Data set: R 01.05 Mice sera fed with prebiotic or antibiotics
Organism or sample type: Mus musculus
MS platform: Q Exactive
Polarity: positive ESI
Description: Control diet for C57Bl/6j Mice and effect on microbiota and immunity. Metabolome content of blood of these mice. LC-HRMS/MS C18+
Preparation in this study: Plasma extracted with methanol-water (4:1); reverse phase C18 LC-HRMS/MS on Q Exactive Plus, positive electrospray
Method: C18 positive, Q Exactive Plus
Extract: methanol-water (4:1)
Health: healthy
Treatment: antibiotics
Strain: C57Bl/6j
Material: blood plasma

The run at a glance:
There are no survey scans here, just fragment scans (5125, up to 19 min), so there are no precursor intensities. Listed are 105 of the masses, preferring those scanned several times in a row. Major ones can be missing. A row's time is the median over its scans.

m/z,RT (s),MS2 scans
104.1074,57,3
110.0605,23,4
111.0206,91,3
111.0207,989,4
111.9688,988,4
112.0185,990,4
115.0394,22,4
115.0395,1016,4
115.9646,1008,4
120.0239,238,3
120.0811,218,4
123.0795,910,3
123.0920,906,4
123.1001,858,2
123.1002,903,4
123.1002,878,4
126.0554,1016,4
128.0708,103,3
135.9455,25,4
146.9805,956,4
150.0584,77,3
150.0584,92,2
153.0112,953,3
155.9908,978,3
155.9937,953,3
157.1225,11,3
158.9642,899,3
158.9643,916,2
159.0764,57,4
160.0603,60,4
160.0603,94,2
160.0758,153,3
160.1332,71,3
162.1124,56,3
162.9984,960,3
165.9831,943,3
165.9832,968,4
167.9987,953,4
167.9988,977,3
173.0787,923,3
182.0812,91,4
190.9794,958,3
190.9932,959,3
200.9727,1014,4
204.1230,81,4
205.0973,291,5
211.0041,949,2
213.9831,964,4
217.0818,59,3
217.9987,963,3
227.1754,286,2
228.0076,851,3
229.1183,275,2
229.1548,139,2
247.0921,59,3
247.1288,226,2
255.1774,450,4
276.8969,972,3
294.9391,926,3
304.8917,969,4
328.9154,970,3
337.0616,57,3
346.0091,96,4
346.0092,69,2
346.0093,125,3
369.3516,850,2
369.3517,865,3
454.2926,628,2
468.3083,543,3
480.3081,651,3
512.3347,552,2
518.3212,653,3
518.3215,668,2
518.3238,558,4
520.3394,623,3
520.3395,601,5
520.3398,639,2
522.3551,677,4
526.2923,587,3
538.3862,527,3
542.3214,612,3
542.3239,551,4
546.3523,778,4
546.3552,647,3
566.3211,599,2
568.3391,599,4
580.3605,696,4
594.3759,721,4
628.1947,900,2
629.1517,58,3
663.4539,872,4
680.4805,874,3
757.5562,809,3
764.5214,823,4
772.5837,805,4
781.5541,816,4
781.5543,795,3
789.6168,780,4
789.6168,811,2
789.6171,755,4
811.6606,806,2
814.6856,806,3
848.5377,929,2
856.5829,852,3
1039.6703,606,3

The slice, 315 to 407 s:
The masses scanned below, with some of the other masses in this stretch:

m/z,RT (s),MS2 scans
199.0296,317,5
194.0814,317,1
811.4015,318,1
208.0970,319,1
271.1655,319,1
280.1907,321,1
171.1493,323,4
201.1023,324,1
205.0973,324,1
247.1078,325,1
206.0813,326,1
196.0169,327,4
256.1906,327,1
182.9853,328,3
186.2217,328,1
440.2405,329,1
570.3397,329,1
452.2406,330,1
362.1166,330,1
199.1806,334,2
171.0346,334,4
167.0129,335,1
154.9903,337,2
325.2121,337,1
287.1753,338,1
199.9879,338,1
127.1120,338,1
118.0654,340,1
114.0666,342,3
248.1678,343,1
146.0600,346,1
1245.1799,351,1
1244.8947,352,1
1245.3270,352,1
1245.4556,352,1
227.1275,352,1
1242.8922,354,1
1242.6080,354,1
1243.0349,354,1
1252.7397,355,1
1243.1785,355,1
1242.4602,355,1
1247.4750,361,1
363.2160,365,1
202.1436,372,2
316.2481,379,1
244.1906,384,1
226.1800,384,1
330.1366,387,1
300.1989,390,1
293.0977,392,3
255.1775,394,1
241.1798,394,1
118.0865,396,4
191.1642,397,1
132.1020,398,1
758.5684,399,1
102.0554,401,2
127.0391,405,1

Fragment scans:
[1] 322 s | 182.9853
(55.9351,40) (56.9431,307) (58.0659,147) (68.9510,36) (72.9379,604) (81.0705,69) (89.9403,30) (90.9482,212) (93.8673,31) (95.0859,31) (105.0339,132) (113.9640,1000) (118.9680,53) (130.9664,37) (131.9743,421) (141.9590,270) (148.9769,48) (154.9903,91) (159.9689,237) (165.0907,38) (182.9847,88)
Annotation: Reads as inorganic or metal-containing ion.

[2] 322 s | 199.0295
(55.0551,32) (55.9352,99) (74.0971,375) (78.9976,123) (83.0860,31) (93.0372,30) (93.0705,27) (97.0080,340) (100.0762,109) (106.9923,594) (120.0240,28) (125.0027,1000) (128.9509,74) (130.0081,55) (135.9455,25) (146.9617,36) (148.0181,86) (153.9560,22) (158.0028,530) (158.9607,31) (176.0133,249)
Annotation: Unknown.

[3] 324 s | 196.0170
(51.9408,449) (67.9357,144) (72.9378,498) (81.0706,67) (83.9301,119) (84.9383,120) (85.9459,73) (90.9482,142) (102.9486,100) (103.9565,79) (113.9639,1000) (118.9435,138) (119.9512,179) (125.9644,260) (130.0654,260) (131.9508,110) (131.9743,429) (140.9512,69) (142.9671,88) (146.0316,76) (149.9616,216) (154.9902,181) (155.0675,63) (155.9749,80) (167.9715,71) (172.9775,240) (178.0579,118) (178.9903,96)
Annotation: Reads as inorganic or metal-containing ion.

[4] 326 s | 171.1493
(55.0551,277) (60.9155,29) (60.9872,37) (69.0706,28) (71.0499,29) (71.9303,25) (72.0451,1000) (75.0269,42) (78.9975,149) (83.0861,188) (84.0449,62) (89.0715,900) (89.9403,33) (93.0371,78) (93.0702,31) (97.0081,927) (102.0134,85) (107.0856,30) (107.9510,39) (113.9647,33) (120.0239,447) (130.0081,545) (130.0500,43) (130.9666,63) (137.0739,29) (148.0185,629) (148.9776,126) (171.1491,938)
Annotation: Likely formula C9H18N2O ([M+H]+, ion C9H19N2O+).

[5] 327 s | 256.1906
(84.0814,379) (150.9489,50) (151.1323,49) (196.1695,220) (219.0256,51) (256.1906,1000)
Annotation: Likely formula C14H25NO3 ([M+H]+, ion C14H26NO3+).
Ranked candidates for C14H25NO3 [M+H]+: 0.07 2-[1-[1-(oxolan-3-yl)propyl]piperidin-2-yl]acetic acid, CCC(C1CCOC1)N1CCCCC1CC(=O)O; 0.05 2-(1-heptanoylpiperidin-2-yl)acetic acid, CCCCCCC(=O)N1CCCCC1CC(=O)O; 0.88 not listed
Annotated peaks: 256.1906 = precursor; 196.1695 = C12H22NO+; 84.0814 = C5H10N+

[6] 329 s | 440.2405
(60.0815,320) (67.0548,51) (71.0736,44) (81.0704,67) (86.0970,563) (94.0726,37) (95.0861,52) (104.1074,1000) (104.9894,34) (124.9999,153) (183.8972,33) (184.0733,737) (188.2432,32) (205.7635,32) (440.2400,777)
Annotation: Tentatively the lipid PC 11:0 (C19H38NO8P, [M+H]+).
Annotated peaks: 440.2400 = precursor; 184.0733 = C5H15NO4P+; 124.9999 = C2H6O4P+; 104.1074 = C5H14NO+; 95.0861 = C7H11+; 86.0970 = C5H12N+; 81.0704 = C6H9+; 67.0548 = C5H7+; 60.0815 = C3H10N+

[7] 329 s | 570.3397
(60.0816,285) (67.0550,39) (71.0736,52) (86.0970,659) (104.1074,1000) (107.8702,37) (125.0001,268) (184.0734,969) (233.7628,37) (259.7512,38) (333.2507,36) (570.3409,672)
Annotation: Tentatively the lipid LPC 18:1;O3 (C26H52NO10P, [M+H]+). Another ion of the same compound would help confirm this.
Annotated peaks: 570.3409 = precursor; 184.0734 = C5H15NO4P+; 125.0001 = C2H6O4P+; 104.1074 = C5H14NO+; 86.0970 = C5H12N+; 60.0816 = C3H10N+

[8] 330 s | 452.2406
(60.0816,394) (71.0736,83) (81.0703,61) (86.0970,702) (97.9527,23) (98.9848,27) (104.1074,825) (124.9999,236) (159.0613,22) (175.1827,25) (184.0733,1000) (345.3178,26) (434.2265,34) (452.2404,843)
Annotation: Likely formula C20H38NO8P ([M+H]+, ion C20H39NO8P+). Class: Glycerophospholipids.
Annotated peaks: 452.2404 = precursor; 184.0733 = C5H15NO4P+; 124.9999 = C2H6O4P+; 104.1074 = C5H14NO+; 86.0970 = C5H12N+; 81.0703 = C6H9+; 60.0816 = C3H10N+

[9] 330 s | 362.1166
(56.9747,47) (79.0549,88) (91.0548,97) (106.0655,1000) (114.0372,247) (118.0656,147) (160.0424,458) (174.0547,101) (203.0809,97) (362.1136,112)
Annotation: [M+H]+ of C17H19N3O4S, probably Metampicillin, C=NC(C(O)=NC1C(=O)N2C1SC(C)(C)C2C(=O)O)c1ccccc1. Class: Peptidomimetics.
Ranked candidates for C17H19N3O4S [M+H]+: 0.86 Metampicillin, C=NC(C(O)=NC1C(=O)N2C1SC(C)(C)C2C(=O)O)c1ccccc1; 0.14 not listed
Annotated peaks: 174.0547 = C10H8NO2+; 160.0424 = C6H10NO2S+; 118.0656 = C8H8N+ (piece *C(N=C)c1ccccc1); 114.0372 = C5H8NS+; 106.0655 = C7H8N+; 91.0548 = C7H7+ benzyl/tropylium; 79.0549 = C6H7+ (piece *c1ccccc1)

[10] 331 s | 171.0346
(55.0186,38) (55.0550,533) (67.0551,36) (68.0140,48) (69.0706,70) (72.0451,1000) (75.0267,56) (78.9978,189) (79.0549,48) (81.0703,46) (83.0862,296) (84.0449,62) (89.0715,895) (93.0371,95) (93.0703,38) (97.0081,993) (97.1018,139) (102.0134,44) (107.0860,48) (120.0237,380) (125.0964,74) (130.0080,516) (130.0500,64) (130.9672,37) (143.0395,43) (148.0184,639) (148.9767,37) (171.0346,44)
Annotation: By mass alone: 84.0449 C4H6NO+, 55.0550 C4H7+.

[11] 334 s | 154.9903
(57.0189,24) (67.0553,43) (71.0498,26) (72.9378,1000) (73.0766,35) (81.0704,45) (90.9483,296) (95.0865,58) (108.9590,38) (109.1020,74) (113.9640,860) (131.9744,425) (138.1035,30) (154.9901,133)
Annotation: Reads as inorganic or metal-containing ion.

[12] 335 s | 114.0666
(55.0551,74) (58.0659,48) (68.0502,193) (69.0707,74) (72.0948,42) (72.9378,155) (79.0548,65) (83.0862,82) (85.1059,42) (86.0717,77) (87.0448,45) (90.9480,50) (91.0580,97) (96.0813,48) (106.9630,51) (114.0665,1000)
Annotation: Ion formula C4H8N3O+; adduct and structure open. A better scan would help confirm this.

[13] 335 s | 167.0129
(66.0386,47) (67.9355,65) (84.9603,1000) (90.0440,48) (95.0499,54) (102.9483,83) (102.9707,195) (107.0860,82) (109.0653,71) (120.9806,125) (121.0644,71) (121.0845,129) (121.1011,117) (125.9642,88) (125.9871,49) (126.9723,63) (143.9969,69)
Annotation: Reads as inorganic or metal-containing ion.

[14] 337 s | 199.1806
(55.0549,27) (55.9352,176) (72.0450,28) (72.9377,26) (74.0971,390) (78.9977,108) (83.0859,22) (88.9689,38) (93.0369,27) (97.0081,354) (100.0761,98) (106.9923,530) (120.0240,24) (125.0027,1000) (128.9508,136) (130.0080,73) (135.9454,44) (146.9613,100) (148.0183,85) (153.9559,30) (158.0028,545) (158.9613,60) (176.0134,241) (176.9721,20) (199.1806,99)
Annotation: Tentative composition C11H23N2O+. A better scan would help confirm this. Much of the strong signal is not assigned to this ion.

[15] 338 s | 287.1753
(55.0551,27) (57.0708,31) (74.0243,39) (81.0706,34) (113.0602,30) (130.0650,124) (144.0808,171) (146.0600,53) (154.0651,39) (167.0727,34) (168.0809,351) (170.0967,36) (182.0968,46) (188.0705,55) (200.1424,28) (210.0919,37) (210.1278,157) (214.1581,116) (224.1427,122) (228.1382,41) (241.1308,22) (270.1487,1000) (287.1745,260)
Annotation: Ion formula C17H23N2O2+; adduct and structure open.

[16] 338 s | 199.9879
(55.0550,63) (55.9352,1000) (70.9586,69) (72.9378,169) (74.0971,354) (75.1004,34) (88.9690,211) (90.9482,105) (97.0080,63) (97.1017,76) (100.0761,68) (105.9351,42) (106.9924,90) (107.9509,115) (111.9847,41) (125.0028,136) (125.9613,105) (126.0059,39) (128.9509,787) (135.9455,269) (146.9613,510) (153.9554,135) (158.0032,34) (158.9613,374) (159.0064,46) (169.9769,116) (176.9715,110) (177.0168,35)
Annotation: Reads as inorganic or metal-containing ion.

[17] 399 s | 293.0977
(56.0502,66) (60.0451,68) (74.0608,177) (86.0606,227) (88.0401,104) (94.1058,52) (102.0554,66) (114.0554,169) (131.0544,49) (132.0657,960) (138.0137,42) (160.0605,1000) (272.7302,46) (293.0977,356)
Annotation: Level 2: EDTA | C10H16N2O8 | [M+H]+ | O=C(O)CN(CCN(CC(=O)O)CC(=O)O)CC(=O)O. Compound class: Carboxylic acids and derivatives.
Annotated peaks: 293.0977 = precursor; 160.0605 = C6H10NO4+ (piece *CCN(CC(=O)O)CC(=O)O); 132.0657 = C5H10NO3+; 114.0554 = C5H8NO2+; 102.0554 = C4H8NO2+; 88.0401 = C3H6NO2+; 86.0606 = C4H8NO+; 74.0608 = C3H8NO+; 60.0451 = C2H6NO+; 56.0502 = C3H6N+

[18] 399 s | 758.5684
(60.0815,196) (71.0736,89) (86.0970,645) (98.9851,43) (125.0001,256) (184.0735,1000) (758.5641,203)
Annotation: PC 34:2, C42H80NO8P, [M+H]+; phosphatidylcholine by its class-specific fragments.
Annotated peaks: 758.5641 = precursor; 184.0735 = C5H15NO4P+; 125.0001 = C2H6O4P+; 98.9851 = H4O4P+; 86.0970 = C5H12N+; 60.0815 = C3H10N+

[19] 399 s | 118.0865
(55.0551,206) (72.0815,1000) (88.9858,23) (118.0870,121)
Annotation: Ion formula C5H12NO2+; adduct and structure open.
Annotated peaks: 118.0870 = precursor; 72.0815 = C4H10N+; 55.0551 = C4H7+

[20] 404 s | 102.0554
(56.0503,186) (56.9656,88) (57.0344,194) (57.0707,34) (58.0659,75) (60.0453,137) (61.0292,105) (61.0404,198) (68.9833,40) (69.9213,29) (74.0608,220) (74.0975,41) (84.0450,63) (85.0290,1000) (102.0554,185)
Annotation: Ion formula C4H8NO2+; adduct and structure open.
Annotated peaks: 102.0554 = precursor; 85.0290 = C4H5O2+; 84.0450 = C4H6NO+; 74.0608 = C3H8NO+; 61.0292 = C2H5O2+; 60.0453 = C2H6NO+; 58.0659 = C3H8N+; 57.0344 = C3H5O+; 56.0503 = C3H6N+

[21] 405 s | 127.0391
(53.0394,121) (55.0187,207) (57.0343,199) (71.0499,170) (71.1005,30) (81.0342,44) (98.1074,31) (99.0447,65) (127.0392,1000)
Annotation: Ion formula C6H7O3+; adduct and structure open.
Annotated peaks: 127.0392 = precursor; 99.0447 = C5H7O2+; 81.0342 = C5H5O+; 71.0499 = C4H7O+; 57.0343 = C3H5O+; 55.0187 = C3H3O+; 53.0394 = C4H5+

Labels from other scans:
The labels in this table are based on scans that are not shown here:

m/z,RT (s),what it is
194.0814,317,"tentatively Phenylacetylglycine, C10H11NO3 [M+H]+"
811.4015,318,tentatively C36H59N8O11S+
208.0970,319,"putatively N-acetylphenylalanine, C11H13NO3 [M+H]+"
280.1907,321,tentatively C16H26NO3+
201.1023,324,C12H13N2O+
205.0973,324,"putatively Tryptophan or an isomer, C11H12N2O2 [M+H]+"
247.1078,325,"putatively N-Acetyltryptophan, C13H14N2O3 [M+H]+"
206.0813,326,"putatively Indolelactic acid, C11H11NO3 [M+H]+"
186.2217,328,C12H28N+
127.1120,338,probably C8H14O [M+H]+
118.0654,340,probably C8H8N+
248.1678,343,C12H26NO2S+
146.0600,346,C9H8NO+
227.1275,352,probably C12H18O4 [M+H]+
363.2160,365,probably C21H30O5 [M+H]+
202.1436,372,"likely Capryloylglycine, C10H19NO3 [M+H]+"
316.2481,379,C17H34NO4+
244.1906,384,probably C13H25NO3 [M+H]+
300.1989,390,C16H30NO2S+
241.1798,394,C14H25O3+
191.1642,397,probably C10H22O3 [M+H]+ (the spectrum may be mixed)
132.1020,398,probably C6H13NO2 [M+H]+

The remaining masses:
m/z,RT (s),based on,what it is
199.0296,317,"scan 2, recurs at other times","unlabelled (perhaps background, or a peak's tail)"
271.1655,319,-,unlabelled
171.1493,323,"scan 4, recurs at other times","probably C9H18N2O [M+H]+ (perhaps background, or a peak's tail)"
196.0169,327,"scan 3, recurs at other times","probably an inorganic or metal-containing ion (perhaps background, or a peak's tail)"
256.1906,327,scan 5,probably C14H25NO3 [M+H]+
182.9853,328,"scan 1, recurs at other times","probably an inorganic or metal-containing ion (perhaps background, or a peak's tail)"
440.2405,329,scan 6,"tentatively PC 11:0, C19H38NO8P [M+H]+"
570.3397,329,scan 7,"tentatively LPC 18:1;O3, C26H52NO10P [M+H]+"
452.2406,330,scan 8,probably C20H38NO8P [M+H]+
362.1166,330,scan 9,"likely Metampicillin, C17H19N3O4S [M+H]+"
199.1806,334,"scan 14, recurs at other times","tentatively C11H23N2O+ (the spectrum may be mixed) (perhaps background, or a peak's tail)"
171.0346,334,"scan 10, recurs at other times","unlabelled (perhaps background, or a peak's tail)"
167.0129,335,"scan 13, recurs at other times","probably an inorganic or metal-containing ion (perhaps background, or a peak's tail)"
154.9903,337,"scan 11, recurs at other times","probably an inorganic or metal-containing ion (perhaps background, or a peak's tail)"
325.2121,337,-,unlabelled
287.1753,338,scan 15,probably C17H23N2O2+
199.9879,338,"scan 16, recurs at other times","probably an inorganic or metal-containing ion (perhaps background, or a peak's tail)"
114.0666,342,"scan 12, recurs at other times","probably C4H8N3O+ (perhaps background, or a peak's tail)"
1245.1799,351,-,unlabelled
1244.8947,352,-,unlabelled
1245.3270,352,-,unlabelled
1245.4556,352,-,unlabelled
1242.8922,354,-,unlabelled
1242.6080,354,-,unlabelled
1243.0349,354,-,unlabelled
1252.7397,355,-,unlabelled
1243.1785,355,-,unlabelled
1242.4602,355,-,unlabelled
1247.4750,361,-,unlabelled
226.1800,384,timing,probably [M+H-H2O]+ of the molecule that gives 244.1906 (C13H25NO3)
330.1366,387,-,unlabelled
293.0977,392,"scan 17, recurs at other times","putatively EDTA, C10H16N2O8 [M+H]+, usually a lab contaminant (perhaps background, or a peak's tail)"
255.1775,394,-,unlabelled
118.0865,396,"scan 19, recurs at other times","C5H12NO2+ (perhaps background, or a peak's tail)"
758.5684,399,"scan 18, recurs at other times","PC 34:2, C42H80NO8P [M+H]+ (perhaps background, or a peak's tail)"
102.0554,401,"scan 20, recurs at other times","C4H8NO2+ (perhaps background, or a peak's tail)"
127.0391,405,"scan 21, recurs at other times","C6H7O3+ (perhaps background, or a peak's tail)"

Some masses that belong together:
- At 384 s, 2 masses probably come from one molecule, C13H25NO3: 244.1906 [M+H]+ and 226.1800 [M+H-H2O]+.